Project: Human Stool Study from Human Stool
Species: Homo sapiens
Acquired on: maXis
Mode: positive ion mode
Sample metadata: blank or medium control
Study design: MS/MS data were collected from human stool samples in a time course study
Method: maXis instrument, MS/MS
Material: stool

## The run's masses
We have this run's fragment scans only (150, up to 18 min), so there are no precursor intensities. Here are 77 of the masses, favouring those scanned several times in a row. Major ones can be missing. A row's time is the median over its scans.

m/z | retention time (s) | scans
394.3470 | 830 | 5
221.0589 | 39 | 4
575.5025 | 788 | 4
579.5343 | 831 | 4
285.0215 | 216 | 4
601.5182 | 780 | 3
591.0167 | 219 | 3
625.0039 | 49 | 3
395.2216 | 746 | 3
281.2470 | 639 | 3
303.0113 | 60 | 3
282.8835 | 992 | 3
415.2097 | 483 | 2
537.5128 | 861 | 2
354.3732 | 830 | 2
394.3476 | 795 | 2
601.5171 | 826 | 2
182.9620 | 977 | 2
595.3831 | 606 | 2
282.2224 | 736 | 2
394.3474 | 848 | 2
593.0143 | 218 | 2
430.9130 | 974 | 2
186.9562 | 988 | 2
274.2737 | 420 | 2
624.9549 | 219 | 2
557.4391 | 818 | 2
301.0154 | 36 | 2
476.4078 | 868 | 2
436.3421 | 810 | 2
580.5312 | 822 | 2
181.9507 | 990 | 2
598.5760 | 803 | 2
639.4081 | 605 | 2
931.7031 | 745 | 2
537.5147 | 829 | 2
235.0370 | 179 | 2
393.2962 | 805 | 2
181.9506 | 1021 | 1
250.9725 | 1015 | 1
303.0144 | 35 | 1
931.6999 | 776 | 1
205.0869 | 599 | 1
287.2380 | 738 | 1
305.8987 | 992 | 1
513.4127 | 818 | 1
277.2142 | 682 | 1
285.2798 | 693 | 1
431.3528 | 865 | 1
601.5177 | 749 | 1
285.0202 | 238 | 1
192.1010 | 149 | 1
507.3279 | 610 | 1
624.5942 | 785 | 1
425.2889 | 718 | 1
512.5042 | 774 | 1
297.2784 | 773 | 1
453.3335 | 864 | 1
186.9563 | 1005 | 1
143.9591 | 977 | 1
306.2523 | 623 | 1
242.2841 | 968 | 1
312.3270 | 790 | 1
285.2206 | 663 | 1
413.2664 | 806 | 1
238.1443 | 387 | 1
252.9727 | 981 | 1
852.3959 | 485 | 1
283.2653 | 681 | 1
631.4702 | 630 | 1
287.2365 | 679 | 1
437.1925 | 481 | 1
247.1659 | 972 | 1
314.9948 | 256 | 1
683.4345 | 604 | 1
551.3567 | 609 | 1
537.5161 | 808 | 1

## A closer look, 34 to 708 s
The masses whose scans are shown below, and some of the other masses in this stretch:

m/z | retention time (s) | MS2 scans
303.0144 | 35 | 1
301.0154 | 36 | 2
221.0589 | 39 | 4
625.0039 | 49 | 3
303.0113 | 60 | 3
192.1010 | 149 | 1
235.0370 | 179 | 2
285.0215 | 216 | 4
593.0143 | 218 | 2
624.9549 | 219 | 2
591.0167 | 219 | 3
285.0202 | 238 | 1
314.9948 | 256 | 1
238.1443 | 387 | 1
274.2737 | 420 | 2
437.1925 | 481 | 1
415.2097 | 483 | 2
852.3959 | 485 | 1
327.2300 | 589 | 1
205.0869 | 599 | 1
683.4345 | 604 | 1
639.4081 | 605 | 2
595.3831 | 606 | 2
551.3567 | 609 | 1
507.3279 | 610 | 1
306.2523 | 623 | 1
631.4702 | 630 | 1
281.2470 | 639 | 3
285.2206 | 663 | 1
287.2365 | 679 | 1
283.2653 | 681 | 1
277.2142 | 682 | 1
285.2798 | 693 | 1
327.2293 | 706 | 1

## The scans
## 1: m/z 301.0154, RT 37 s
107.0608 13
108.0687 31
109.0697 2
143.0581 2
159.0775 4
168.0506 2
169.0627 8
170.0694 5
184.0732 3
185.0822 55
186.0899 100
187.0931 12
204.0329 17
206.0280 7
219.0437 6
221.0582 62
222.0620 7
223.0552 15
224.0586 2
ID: Mass differences fit SO3 to 221.0582. Candidate ion formulas, none certain: C10H10ClN4O3S+, score 0.16.

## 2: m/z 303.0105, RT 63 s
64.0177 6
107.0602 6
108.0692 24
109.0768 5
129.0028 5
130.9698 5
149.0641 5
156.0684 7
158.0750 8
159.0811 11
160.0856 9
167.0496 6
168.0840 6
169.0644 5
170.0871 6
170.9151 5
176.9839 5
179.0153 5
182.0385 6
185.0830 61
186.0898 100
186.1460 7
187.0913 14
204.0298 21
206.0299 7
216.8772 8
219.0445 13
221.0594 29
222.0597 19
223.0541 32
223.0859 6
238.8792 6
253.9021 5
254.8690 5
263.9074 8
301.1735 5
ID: Mass differences fit SO3 to 223.0541.

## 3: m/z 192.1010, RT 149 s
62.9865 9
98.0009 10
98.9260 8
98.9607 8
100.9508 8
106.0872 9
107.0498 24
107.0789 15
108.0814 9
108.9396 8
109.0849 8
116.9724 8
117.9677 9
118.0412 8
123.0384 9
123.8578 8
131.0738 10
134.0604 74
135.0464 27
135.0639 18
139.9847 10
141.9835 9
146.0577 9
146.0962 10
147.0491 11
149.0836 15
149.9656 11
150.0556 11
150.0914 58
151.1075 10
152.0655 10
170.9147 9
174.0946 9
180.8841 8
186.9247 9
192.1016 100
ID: Tentative composition C11H14NO2+.

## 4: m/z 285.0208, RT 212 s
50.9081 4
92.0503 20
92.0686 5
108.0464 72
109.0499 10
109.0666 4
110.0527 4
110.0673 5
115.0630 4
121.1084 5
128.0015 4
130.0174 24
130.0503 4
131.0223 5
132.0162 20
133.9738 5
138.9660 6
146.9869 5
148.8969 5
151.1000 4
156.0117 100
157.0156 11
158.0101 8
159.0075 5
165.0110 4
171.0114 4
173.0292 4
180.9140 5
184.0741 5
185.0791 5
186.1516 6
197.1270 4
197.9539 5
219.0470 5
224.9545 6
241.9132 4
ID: [M+H]+ of C10H9ClN4O2S; probably Sulfaclozine, Nc1ccc(S(=O)(=O)Nc2cncc(Cl)n2)cc1 or a near isomer. Likely class: Benzene and substituted derivatives.
Fragment ions: m/z 92.0503 C6H6N+ | m/z 109.0666 C7H9O+ | m/z 128.0015 C4H3ClN3+ | m/z 130.0174 C4H5ClN3+ | m/z 156.0117 C6H6NO2S+ | m/z 158.0101 C5H5ClN3O+ | m/z 159.0075 C4H4ClN4O+

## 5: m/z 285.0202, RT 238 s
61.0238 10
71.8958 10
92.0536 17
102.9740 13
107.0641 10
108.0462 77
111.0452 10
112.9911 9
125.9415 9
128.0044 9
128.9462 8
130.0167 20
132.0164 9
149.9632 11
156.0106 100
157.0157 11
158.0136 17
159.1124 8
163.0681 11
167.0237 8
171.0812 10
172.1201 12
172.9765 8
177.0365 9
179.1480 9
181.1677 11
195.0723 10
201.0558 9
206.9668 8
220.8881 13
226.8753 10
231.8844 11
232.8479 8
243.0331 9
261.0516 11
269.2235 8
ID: Tentatively Sulfaclozine, Nc1ccc(S(=O)(=O)Nc2cncc(Cl)n2)cc1 (C10H9ClN4O2S, [M+H]+).

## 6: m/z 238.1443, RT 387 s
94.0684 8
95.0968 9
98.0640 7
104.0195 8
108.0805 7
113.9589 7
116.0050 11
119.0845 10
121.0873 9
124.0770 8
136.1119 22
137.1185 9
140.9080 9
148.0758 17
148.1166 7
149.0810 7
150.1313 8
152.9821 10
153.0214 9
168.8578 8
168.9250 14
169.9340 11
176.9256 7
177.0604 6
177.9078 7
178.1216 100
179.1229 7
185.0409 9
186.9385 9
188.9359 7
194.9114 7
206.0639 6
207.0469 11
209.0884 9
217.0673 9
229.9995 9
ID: Tentative composition C13H20NO3+.
Fragment ions: m/z 108.0805 C7H10N+ | m/z 119.0845 C9H11+ | m/z 121.0873 C5H13O3+ | m/z 124.0770 C7H10NO+ | m/z 136.1119 C9H14N+ | m/z 148.0758 C9H10NO+ | m/z 178.1216 C11H16NO+

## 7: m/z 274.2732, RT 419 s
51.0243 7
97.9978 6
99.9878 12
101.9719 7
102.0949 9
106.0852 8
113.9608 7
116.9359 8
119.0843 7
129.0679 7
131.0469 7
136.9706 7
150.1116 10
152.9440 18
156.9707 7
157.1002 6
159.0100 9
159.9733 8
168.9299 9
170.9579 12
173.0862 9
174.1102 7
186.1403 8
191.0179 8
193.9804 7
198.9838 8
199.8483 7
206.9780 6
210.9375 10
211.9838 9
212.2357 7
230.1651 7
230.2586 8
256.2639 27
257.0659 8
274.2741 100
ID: Tentative composition C16H36NO2+.

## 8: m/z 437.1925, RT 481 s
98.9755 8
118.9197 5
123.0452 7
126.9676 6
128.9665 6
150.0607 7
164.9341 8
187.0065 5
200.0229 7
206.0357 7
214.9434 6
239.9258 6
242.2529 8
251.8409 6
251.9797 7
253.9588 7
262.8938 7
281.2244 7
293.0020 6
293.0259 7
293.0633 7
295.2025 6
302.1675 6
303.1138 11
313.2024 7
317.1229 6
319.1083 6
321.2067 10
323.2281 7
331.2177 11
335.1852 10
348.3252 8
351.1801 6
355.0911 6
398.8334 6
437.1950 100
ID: Tentative composition C24H30NaO6+. Another ion of the same compound would help confirm this.

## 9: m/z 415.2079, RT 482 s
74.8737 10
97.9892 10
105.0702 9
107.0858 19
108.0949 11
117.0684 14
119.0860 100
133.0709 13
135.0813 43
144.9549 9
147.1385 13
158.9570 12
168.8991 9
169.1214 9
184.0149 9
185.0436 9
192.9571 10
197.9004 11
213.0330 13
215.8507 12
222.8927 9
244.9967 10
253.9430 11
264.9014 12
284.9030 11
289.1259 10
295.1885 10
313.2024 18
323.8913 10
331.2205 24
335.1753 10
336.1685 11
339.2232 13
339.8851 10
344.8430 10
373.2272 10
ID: Tentative composition C24H31O6+.
Fragment ions: m/z 105.0702 C8H9+ | m/z 107.0858 C8H11+ | m/z 117.0684 C9H9+ | m/z 119.0860 C9H11+ | m/z 135.0813 C9H11O+ | m/z 147.1385 C8H19O2+ | m/z 169.1214 C10H17O2+ | m/z 185.0436 C8H9O5+ | m/z 295.1885 C17H27O4+

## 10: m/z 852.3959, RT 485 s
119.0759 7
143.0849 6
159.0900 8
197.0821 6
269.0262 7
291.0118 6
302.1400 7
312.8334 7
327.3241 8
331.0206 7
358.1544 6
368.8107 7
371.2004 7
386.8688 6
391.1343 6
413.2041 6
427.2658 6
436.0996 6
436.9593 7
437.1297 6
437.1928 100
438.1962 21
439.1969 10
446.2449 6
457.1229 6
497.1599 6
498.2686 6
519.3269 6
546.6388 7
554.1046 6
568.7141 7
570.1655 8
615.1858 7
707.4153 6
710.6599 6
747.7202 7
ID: Tentative composition C48H60NaO12+. What was isolated is the M+1 isotope of that ion.

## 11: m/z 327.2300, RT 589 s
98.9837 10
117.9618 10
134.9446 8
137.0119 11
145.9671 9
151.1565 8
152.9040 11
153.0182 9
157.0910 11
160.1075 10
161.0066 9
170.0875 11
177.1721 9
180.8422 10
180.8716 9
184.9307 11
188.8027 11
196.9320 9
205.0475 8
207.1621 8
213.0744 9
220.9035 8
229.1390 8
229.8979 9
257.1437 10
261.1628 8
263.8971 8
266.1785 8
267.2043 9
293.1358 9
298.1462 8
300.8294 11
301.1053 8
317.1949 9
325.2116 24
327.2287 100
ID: Tentative composition C22H31O2+. This scan alone may not settle the call. Some main peaks are unassigned, so the spectrum may be mixed.

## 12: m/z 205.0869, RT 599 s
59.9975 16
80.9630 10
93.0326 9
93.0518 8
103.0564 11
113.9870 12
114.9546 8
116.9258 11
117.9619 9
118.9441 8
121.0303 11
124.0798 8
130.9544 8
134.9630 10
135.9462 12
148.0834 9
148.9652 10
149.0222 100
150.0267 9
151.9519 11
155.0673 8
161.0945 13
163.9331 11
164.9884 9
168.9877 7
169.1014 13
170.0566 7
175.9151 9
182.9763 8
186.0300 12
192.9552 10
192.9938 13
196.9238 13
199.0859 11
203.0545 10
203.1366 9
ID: Tentative composition C12H13O3+. This scan alone may not settle the call. Some main peaks are unassigned, so the spectrum may be mixed.

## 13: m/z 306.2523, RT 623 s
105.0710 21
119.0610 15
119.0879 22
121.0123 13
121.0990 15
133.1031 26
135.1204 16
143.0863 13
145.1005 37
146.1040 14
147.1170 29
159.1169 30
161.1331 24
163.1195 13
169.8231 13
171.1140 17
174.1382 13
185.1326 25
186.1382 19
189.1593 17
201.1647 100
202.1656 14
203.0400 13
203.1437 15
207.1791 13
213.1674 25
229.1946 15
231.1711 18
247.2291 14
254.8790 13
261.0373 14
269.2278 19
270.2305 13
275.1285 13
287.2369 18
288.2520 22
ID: Tentative composition C20H33O2+. What was isolated is the M+1 isotope of that ion.

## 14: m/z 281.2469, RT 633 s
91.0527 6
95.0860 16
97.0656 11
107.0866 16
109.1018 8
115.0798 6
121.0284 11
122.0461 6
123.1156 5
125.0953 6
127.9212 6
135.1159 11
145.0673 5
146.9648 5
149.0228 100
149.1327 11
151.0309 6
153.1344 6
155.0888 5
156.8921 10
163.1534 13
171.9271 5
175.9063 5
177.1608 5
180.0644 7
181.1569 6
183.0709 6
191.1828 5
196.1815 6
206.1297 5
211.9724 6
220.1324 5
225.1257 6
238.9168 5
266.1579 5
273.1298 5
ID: Tentative composition C18H33O2+. Some main peaks are unassigned, so the spectrum may be mixed.

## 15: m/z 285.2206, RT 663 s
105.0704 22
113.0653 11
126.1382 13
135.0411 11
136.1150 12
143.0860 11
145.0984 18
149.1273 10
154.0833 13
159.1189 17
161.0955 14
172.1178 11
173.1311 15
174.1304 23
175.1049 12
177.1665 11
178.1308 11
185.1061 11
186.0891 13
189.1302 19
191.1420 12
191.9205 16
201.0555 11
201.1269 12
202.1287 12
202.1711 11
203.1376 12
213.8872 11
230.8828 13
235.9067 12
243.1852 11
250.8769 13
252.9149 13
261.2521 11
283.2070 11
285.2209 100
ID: Tentative composition C20H29O+. This scan alone may not settle the call. Some main peaks are unassigned, so the spectrum may be mixed.

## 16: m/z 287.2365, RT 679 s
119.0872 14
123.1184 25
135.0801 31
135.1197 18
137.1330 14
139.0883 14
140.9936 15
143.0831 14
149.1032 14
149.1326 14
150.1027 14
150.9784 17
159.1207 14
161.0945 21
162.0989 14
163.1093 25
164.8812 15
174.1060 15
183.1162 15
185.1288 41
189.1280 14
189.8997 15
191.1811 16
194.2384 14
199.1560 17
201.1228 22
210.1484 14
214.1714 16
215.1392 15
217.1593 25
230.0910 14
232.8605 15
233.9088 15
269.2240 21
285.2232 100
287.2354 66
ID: Composition C20H31O+; not identified further.

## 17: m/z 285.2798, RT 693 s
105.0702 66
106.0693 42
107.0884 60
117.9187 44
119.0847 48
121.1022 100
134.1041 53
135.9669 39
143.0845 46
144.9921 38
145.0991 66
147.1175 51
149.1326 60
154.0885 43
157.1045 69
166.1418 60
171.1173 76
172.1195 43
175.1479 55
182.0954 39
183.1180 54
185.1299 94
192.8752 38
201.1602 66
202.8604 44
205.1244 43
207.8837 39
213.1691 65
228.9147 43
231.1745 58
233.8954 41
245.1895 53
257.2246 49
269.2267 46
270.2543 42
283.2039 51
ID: Tentative composition C18H37O2+. This scan alone may not settle the call. Some main peaks are unassigned, so the spectrum may be mixed.

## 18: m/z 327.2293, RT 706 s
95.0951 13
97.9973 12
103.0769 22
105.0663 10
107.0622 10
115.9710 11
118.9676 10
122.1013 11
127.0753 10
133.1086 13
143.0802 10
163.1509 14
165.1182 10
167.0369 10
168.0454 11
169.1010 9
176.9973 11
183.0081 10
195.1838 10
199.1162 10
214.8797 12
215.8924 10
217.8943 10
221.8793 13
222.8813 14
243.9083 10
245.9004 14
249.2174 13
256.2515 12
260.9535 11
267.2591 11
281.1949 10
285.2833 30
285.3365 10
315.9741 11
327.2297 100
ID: Tentative composition C22H31O2+. This scan alone may not settle the call. Some main peaks are unassigned, so the spectrum may be mixed.

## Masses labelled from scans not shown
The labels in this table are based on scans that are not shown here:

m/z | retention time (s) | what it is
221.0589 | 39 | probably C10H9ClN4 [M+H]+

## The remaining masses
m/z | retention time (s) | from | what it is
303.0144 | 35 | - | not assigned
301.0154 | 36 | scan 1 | not assigned
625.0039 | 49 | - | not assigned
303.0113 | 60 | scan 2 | not assigned
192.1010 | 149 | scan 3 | tentatively C11H14NO2+
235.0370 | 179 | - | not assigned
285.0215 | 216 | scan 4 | likely Sulfaclozine or an isomer, C10H9ClN4O2S [M+H]+, often an added standard
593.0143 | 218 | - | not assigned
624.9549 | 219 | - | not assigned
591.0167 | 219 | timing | probably [2M+Na]+ of the molecule that gives 285.0215 (likely Sulfaclozine or an isomer), often an added standard
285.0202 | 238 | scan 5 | tentatively Sulfaclozine, C10H9ClN4O2S [M+H]+, often an added standard
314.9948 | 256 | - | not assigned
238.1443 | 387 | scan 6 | tentatively C13H20NO3+
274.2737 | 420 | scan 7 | tentatively C16H36NO2+
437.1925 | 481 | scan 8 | tentatively C24H30NaO6+
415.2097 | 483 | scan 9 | tentatively C24H31O6+
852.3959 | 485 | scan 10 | perhaps an isotope peak of C48H60NaO12+
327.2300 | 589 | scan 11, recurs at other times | tentatively C22H31O2+ (the spectrum may be mixed) (perhaps background, or a peak's tail)
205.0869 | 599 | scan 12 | tentatively C12H13O3+ (the spectrum may be mixed)
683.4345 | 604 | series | probably a PEG-type polymer or detergent, one of a series with steps of C2H4O
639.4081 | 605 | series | probably a PEG-type polymer or detergent, one of a series with steps of C2H4O
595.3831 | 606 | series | probably a PEG-type polymer or detergent, one of a series with steps of C2H4O
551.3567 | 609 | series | probably a PEG-type polymer or detergent, one of a series with steps of C2H4O
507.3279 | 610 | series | probably a PEG-type polymer or detergent, one of a series with steps of C2H4O
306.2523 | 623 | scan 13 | perhaps an isotope peak of C20H33O2+
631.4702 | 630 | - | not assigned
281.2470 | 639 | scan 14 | tentatively C18H33O2+ (the spectrum may be mixed)
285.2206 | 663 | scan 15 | tentatively C20H29O+ (the spectrum may be mixed)
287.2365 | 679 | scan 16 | probably C20H31O+
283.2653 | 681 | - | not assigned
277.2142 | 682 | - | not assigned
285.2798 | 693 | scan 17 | tentatively C18H37O2+ (the spectrum may be mixed)
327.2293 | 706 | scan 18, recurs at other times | tentatively C22H31O2+ (the spectrum may be mixed) (perhaps background, or a peak's tail)

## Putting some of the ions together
- At 216 s, 2 masses probably come from one molecule, likely Sulfaclozine or an isomer (C10H9ClN4O2S), often an added standard: 285.0215 [M+H]+ and 591.0167 [2M+Na]+.